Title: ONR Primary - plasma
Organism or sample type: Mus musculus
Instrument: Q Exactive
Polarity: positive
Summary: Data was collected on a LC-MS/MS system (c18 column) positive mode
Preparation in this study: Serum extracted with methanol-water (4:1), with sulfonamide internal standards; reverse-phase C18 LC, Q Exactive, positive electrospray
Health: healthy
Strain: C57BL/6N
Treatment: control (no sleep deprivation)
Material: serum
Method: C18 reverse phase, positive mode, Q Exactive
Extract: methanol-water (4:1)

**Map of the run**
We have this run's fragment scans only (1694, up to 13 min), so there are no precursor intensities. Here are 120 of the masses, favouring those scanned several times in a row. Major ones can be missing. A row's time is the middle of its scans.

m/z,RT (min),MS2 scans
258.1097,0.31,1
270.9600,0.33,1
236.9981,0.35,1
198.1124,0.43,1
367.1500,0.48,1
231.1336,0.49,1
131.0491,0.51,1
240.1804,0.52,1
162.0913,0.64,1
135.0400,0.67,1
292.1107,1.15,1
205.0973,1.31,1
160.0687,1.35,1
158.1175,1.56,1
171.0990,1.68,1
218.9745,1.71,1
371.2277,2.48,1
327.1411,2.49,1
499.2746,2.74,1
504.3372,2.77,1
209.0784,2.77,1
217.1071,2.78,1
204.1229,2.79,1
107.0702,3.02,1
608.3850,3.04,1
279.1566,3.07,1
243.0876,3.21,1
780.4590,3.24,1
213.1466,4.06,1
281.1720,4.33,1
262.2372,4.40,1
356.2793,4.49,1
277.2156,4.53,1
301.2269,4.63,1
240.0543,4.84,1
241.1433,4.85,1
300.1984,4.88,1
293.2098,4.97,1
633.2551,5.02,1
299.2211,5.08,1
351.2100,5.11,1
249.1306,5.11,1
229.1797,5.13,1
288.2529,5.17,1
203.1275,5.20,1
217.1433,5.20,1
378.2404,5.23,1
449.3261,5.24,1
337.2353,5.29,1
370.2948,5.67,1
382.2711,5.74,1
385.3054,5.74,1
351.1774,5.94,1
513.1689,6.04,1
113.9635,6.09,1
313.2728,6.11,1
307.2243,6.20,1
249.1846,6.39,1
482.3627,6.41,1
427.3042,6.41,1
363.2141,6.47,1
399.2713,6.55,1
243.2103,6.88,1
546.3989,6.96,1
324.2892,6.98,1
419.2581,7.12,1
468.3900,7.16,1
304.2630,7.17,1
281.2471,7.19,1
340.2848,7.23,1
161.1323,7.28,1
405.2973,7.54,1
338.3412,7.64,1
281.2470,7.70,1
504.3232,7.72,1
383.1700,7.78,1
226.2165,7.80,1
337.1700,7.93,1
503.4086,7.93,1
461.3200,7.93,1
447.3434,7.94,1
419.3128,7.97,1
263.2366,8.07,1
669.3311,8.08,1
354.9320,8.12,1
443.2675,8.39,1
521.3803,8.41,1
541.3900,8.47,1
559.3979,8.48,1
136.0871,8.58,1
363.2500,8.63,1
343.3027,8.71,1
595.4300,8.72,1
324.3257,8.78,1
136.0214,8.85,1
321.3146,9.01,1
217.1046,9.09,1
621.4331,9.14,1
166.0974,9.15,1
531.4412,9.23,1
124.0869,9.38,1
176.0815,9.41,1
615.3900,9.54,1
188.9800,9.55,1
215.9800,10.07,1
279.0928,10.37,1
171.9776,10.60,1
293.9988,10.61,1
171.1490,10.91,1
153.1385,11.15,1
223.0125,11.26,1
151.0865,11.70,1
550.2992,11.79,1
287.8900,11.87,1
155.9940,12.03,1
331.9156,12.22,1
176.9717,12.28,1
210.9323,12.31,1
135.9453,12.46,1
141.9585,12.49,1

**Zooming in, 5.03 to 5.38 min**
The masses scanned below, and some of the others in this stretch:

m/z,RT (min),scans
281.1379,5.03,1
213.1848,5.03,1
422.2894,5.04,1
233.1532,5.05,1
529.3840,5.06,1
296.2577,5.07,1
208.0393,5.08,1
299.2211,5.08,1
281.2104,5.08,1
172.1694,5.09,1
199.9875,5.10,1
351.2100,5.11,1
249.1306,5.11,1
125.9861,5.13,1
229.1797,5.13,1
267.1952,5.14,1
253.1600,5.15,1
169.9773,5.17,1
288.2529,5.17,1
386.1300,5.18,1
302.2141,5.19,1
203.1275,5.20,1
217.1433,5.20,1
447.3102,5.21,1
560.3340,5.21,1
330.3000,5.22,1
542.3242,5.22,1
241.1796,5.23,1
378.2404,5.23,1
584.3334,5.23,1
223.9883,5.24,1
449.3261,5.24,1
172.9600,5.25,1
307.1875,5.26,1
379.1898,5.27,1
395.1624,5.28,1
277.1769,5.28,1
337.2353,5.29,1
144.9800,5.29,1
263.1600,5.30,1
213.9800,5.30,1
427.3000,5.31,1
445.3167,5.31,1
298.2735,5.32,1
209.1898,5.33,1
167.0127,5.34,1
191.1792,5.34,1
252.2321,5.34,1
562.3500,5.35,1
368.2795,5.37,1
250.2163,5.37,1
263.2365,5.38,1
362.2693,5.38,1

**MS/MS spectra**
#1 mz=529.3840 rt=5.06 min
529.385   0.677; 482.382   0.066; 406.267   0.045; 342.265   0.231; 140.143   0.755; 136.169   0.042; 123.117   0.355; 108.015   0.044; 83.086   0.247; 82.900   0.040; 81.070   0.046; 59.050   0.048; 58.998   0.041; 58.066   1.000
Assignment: C28H53N2O7+; most likely C28H52N2O7 as [M+H]+. No structure assigned.
Peaks: 58.066: C3H8N+ | 59.050: C3H7O+ | 81.070: C6H9+ | 83.086: C6H11+ | 123.117: C9H15+ | 140.143: C9H18N+ | 342.265: C19H36NO4+ | 529.385: precursor

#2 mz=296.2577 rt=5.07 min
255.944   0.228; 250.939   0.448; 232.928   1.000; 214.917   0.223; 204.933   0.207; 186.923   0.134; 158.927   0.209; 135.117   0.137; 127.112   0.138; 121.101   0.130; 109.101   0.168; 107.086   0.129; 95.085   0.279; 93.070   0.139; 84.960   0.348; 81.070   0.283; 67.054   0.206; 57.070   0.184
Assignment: Composition C18H34NO2+; not identified further. This scan alone may not settle the call. Some main peaks are unassigned, so the spectrum may be mixed.

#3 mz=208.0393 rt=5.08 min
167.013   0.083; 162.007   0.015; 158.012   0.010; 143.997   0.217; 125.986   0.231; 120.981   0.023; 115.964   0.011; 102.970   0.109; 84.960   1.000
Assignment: Probably not a sample metabolite as such: calcium adduct ion, CaC7H10N3O2+.

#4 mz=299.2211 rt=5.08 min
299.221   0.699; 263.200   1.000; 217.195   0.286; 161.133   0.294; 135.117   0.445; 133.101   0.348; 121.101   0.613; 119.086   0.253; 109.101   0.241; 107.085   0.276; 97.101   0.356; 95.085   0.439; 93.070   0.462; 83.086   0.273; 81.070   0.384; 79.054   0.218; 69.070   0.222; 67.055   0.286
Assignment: Composition C17H31O4+; not identified further.
Peaks: 67.055: C5H7+ | 69.070: C5H9+ | 79.054: C6H7+ | 81.070: C6H9+ | 83.086: C6H11+ | 93.070: C7H9+ | 95.085: C7H11+ | 97.101: C7H13+ | 107.085: C8H11+ | 109.101: C8H13+ | 119.086: C9H11+ | 121.101: C9H13+ | 133.101: C10H13+ | 135.117: C10H15+ | 161.133: C12H17+ | 217.195: C16H25+ | 263.200: C17H27O2+ loss of 2 H2O | 299.221: precursor

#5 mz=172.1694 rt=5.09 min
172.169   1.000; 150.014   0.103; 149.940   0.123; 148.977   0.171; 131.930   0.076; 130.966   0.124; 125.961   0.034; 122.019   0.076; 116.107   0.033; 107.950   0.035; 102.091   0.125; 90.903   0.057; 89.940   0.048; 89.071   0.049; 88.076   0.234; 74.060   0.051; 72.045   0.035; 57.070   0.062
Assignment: C10H22NO+; most likely C10H21NO as [M+H]+. No structure assigned.

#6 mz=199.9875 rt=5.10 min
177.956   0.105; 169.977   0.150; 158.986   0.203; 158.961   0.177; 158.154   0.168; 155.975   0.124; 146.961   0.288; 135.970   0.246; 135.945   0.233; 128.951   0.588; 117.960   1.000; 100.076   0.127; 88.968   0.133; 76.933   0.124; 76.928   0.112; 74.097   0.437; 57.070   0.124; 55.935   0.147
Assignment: Likely inorganic or metal-containing ion.

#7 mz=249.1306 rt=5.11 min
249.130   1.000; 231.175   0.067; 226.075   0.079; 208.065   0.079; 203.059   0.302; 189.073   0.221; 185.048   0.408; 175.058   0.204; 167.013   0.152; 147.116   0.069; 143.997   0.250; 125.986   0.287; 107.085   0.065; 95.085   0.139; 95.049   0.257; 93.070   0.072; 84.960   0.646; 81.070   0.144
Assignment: Composition C15H21OS+; not identified further. This scan alone may not settle the call.

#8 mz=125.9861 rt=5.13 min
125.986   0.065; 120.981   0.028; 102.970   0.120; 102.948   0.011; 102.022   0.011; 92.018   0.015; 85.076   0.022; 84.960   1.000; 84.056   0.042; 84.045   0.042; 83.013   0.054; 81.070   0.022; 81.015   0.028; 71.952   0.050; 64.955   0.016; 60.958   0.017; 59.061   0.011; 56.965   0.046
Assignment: Probably not a sample metabolite as such: calcium adduct ion, CaC3H4NO2+.

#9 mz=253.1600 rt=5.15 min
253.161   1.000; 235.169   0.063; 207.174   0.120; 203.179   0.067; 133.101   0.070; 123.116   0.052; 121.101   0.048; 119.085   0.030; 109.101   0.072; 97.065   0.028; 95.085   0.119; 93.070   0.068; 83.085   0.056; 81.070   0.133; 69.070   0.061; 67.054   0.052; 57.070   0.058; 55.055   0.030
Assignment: Low-mass fragments fit 133.101 C10H13+, 123.116 C9H15+, 121.101 C9H13+, 119.085 C9H11+, 109.101 C8H13+, 97.065 C6H9O+, 95.085 C7H11+, 93.070 C7H9+, 83.085 C6H11+, 81.070 C6H9+, 69.070 C5H9+, 67.054 C5H7+, 57.070 C4H9+, 55.055 C4H7+.

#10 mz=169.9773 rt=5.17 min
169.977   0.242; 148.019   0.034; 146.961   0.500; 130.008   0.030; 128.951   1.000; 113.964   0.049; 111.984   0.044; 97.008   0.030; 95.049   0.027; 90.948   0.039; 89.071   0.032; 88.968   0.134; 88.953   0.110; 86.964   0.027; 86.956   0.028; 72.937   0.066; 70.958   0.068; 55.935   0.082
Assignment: Likely inorganic or metal-containing ion.

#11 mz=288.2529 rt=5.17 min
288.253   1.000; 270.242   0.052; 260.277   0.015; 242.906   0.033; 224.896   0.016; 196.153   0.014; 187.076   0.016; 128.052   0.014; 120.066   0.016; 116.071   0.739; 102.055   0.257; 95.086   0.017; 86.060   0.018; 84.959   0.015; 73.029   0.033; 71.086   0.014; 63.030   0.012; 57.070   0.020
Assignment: Tentatively 2-(dodecylamino)-3-hydroxybutanoic acid, CCCCCCCCCCCCNC(C(=O)O)C(C)O or a related isomer (C16H33NO3, [M+H]+).
Peaks: 73.029: C3H5O2+ | 102.055: C4H8NO2+ | 116.071: C5H10NO2+ | 270.242: C16H32NO2+ loss of H2O | 288.253: precursor

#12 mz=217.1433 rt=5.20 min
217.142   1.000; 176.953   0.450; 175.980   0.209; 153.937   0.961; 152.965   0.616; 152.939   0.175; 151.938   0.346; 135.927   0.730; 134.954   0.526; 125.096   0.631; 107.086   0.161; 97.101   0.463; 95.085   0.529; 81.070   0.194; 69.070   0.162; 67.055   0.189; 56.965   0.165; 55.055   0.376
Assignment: Best ion formula, uncertain: C11H21O4+.

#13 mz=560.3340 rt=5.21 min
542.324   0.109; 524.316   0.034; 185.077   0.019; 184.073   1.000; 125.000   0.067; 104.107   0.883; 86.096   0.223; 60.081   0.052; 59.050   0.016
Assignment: C28H51NO8P+; most likely C28H50NO8P as [M+H]+. No structure assigned. Likely class: Glycerophospholipids.
Peaks: 60.081: C3H10N+ | 86.096: C5H12N+ | 104.107: C5H14NO+ | 125.000: C2H6O4P+ | 184.073: C5H15NO4P+ | 542.324: C28H49NO7P+ loss of H2O

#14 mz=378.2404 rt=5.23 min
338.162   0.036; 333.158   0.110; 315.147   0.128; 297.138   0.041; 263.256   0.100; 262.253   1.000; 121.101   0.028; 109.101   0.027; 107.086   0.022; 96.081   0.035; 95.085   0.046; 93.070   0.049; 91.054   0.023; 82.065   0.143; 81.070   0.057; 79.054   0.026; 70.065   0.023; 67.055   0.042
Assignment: Best ion formula, uncertain: C18H37NO5P+.

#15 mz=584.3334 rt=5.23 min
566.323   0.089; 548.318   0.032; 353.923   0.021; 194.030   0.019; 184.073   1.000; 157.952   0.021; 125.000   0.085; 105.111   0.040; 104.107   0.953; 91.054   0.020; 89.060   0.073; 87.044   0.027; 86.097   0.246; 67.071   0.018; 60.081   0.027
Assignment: A weak lead: LPC 22:6;O, C30H50NO8P, [M+H]+.
Peaks: 86.097: C5H12N+ | 104.107: C5H14NO+ | 125.000: C2H6O4P+ | 184.073: C5H15NO4P+ | 566.323: C30H49NO7P+ loss of H2O

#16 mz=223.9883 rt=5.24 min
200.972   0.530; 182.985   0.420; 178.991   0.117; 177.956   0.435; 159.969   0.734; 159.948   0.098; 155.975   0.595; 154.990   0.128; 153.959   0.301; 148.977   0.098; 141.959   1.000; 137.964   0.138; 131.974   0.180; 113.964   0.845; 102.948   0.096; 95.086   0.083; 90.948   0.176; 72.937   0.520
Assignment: Likely inorganic or metal-containing ion.

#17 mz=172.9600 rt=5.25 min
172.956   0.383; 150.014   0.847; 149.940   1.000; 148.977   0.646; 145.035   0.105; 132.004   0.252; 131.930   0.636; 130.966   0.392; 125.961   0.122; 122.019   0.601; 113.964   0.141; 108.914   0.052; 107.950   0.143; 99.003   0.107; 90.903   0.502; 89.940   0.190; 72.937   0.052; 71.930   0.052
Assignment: Likely inorganic or metal-containing ion.

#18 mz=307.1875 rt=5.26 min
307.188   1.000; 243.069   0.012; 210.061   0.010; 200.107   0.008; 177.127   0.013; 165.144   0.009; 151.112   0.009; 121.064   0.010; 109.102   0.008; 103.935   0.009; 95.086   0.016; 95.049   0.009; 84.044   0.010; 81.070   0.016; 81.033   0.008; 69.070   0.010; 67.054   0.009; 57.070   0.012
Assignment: Best ion formula, uncertain: C16H28NaO4+. This scan alone may not settle the call.
Peaks: 57.070: C4H9+ | 67.054: C5H7+ | 69.070: C5H9+ | 81.033: C5H5O+ | 81.070: C6H9+ | 95.049: C6H7O+ | 95.086: C7H11+ | 109.102: C8H13+ | 121.064: C8H9O+ | 151.112: C10H15O+ | 177.127: C12H17O+ | 307.188: precursor
Candidates for C16H28O4 [M+Na]+, with the chance of each: 4-dodec-1-enoxy-4-oxobutanoic acid, CCCCCCCCCCC=COC(=O)CCC(=O)O 10% | 1,4-dioxacyclooctadecane-5,18-dione, O=C1CCCCCCCCCCCCC(=O)OCCO1 3% | other 87%

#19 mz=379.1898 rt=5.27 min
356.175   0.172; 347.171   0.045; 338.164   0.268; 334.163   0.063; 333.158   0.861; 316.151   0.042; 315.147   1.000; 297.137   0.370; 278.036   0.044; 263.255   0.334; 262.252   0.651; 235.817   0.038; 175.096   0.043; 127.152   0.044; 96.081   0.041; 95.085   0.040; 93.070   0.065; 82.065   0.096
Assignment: Low-mass fragments fit 93.070 C7H9+, 82.065 C5H8N+.

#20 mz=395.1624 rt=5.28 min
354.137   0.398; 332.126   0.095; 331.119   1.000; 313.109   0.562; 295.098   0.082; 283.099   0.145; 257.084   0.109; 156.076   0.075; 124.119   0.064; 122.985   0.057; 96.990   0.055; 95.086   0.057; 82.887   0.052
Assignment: Low-mass fragments fit 156.076 C6H10N3O2+, 95.086 C7H11+. Ranked ion formulas (unconfirmed): C21H24N4O2P+ 0.14.

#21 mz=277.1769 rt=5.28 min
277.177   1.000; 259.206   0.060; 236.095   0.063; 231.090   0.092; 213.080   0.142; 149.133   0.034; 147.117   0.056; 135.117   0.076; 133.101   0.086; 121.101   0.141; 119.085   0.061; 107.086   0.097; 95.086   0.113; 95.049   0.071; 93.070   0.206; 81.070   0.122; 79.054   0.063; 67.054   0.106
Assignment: Best ion formula, uncertain: C15H26NaO3+.
Peaks: 67.054: C5H7+ | 79.054: C6H7+ | 81.070: C6H9+ | 93.070: C7H9+ | 95.049: C6H7O+ | 95.086: C7H11+ | 107.086: C8H11+ | 119.085: C9H11+ | 121.101: C9H13+ | 133.101: C10H13+ | 135.117: C10H15+ | 147.117: C11H15+ | 149.133: C11H17+ | 277.177: precursor

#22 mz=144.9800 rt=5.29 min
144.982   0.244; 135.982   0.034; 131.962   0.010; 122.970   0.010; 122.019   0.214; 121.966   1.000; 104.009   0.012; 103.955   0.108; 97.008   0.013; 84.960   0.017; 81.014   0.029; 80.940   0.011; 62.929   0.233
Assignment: Likely inorganic or metal-containing ion.

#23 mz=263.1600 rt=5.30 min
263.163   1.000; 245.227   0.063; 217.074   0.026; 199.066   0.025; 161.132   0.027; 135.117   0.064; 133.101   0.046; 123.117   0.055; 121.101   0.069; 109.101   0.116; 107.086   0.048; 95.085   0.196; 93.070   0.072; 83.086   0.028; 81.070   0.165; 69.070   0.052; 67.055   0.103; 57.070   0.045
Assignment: Best ion formula, uncertain: C14H24NaO3+.
Peaks: 57.070: C4H9+ | 67.055: C5H7+ | 69.070: C5H9+ | 81.070: C6H9+ | 83.086: C6H11+ | 93.070: C7H9+ | 95.085: C7H11+ | 107.086: C8H11+ | 109.101: C8H13+ | 121.101: C9H13+ | 123.117: C9H15+ | 133.101: C10H13+ | 135.117: C10H15+ | 161.132: C12H17+ | 263.163: precursor

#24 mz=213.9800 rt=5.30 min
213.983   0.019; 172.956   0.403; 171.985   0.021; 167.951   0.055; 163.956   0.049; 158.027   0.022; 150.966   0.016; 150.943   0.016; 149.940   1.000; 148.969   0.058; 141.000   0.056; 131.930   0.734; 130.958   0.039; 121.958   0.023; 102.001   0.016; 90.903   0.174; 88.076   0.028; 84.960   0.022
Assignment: Likely inorganic or metal-containing ion.

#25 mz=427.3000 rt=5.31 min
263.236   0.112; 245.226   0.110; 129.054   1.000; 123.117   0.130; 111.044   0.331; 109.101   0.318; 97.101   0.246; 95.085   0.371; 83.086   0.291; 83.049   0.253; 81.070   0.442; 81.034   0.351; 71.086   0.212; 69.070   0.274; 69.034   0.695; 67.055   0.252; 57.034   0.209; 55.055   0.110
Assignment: Low-mass fragments fit 129.054 C6H9O3+, 123.117 C9H15+, 111.044 C6H7O2+, 109.101 C8H13+, 97.101 C7H13+, 95.085 C7H11+, 83.086 C6H11+, 83.049 C5H7O+, 81.070 C6H9+, 81.034 C5H5O+, 71.086 C5H11+, 69.070 C5H9+, 69.034 C4H5O+, 67.055 C5H7+, 57.034 C3H5O+, 55.055 C4H7+.

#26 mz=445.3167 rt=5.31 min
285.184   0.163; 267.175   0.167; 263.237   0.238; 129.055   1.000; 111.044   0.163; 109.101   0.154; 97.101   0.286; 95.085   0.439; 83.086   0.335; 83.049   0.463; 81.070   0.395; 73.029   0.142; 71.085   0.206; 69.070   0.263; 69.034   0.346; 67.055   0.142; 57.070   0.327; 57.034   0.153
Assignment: Best ion formula, uncertain: C24H45O7+. This ion alone may not settle the call.
Peaks: 57.034: C3H5O+ | 57.070: C4H9+ | 67.055: C5H7+ | 69.034: C4H5O+ | 69.070: C5H9+ | 71.085: C5H11+ | 73.029: C3H5O2+ | 81.070: C6H9+ | 83.049: C5H7O+ | 83.086: C6H11+ | 95.085: C7H11+ | 97.101: C7H13+ | 109.101: C8H13+ | 111.044: C6H7O2+ | 129.055: C6H9O3+ | 263.237: C18H31O+

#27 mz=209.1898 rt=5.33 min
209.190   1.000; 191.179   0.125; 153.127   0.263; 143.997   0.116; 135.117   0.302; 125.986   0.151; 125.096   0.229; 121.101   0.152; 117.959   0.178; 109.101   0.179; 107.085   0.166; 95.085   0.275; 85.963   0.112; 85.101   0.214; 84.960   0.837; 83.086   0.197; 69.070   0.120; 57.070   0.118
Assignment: Composition C14H25O+; not identified further.
Peaks: 57.070: C4H9+ | 69.070: C5H9+ | 83.086: C6H11+ | 85.101: C6H13+ | 95.085: C7H11+ | 107.085: C8H11+ | 109.101: C8H13+ | 121.101: C9H13+ loss of C5H12O | 125.096: C8H13O+ loss of C6H12 | 135.117: C10H15+ loss of C4H10O | 153.127: C10H17O+ loss of C4H8 | 191.179: C14H23+ loss of H2O | 209.190: precursor

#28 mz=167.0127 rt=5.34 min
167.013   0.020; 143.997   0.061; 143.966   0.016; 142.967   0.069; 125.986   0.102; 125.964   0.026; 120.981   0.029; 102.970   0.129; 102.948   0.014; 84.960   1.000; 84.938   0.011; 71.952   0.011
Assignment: Likely inorganic or metal-containing ion.

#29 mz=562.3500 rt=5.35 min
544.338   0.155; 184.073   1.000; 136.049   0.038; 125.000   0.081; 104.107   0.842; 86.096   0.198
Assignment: Likely the lipid PC 20:2 (C28H52NO8P, [M+H]+).
Peaks: 86.096: C5H12N+ | 104.107: C5H14NO+ | 125.000: C2H6O4P+ | 184.073: C5H15NO4P+ | 544.338: C28H51NO7P+ loss of H2O

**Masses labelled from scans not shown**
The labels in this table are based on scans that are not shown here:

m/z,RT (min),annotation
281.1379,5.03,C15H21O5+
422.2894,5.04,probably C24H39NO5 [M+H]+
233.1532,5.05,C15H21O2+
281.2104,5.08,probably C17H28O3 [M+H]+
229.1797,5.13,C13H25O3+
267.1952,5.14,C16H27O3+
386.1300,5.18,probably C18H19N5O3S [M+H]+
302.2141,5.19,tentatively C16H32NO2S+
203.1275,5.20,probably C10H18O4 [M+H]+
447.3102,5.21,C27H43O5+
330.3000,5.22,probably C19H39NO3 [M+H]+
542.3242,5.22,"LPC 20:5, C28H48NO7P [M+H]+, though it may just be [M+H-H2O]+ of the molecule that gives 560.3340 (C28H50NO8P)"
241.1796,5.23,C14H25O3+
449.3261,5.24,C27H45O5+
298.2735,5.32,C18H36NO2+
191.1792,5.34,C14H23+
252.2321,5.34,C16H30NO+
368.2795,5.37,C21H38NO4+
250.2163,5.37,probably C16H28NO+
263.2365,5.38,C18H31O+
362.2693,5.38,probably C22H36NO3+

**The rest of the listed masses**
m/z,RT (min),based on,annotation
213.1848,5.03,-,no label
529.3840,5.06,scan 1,probably C28H52N2O7 [M+H]+
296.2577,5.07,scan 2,probably C18H34NO2+ (the spectrum may be mixed)
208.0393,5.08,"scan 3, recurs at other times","probably a calcium adduct ion (perhaps background, or a peak's tail)"
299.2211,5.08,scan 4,C17H31O4+
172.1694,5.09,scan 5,probably C10H21NO [M+H]+
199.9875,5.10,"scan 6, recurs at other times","probably an inorganic or metal-containing ion (perhaps background, or a peak's tail)"
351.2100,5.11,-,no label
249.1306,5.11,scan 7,probably C15H21OS+
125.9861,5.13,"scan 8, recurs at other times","probably a calcium adduct ion (perhaps background, or a peak's tail)"
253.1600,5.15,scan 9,no label
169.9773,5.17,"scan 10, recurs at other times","probably an inorganic or metal-containing ion (perhaps background, or a peak's tail)"
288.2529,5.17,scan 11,"tentatively 2-(dodecylamino)-3-hydroxybutanoic acid or an isomer, C16H33NO3 [M+H]+"
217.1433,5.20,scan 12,tentatively C11H21O4+
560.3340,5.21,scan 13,probably C28H50NO8P [M+H]+
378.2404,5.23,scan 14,tentatively C18H37NO5P+
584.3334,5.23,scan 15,"tentatively LPC 22:6;O, C30H50NO8P [M+H]+"
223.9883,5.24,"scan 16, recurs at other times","probably an inorganic or metal-containing ion (perhaps background, or a peak's tail)"
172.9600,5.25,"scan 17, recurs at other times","probably an inorganic or metal-containing ion (perhaps background, or a peak's tail)"
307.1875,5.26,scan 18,tentatively C16H28NaO4+
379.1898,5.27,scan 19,no label
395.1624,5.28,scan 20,no label
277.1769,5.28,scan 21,tentatively C15H26NaO3+
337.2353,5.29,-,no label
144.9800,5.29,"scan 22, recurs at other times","probably an inorganic or metal-containing ion (perhaps background, or a peak's tail)"
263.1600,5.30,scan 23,tentatively C14H24NaO3+
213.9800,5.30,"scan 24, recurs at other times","probably an inorganic or metal-containing ion (perhaps background, or a peak's tail)"
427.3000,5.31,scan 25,no label
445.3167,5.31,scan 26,tentatively C24H45O7+
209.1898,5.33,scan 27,C14H25O+
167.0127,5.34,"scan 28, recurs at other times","probably an inorganic or metal-containing ion (perhaps background, or a peak's tail)"
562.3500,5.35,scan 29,"likely PC 20:2, C28H52NO8P [M+H]+"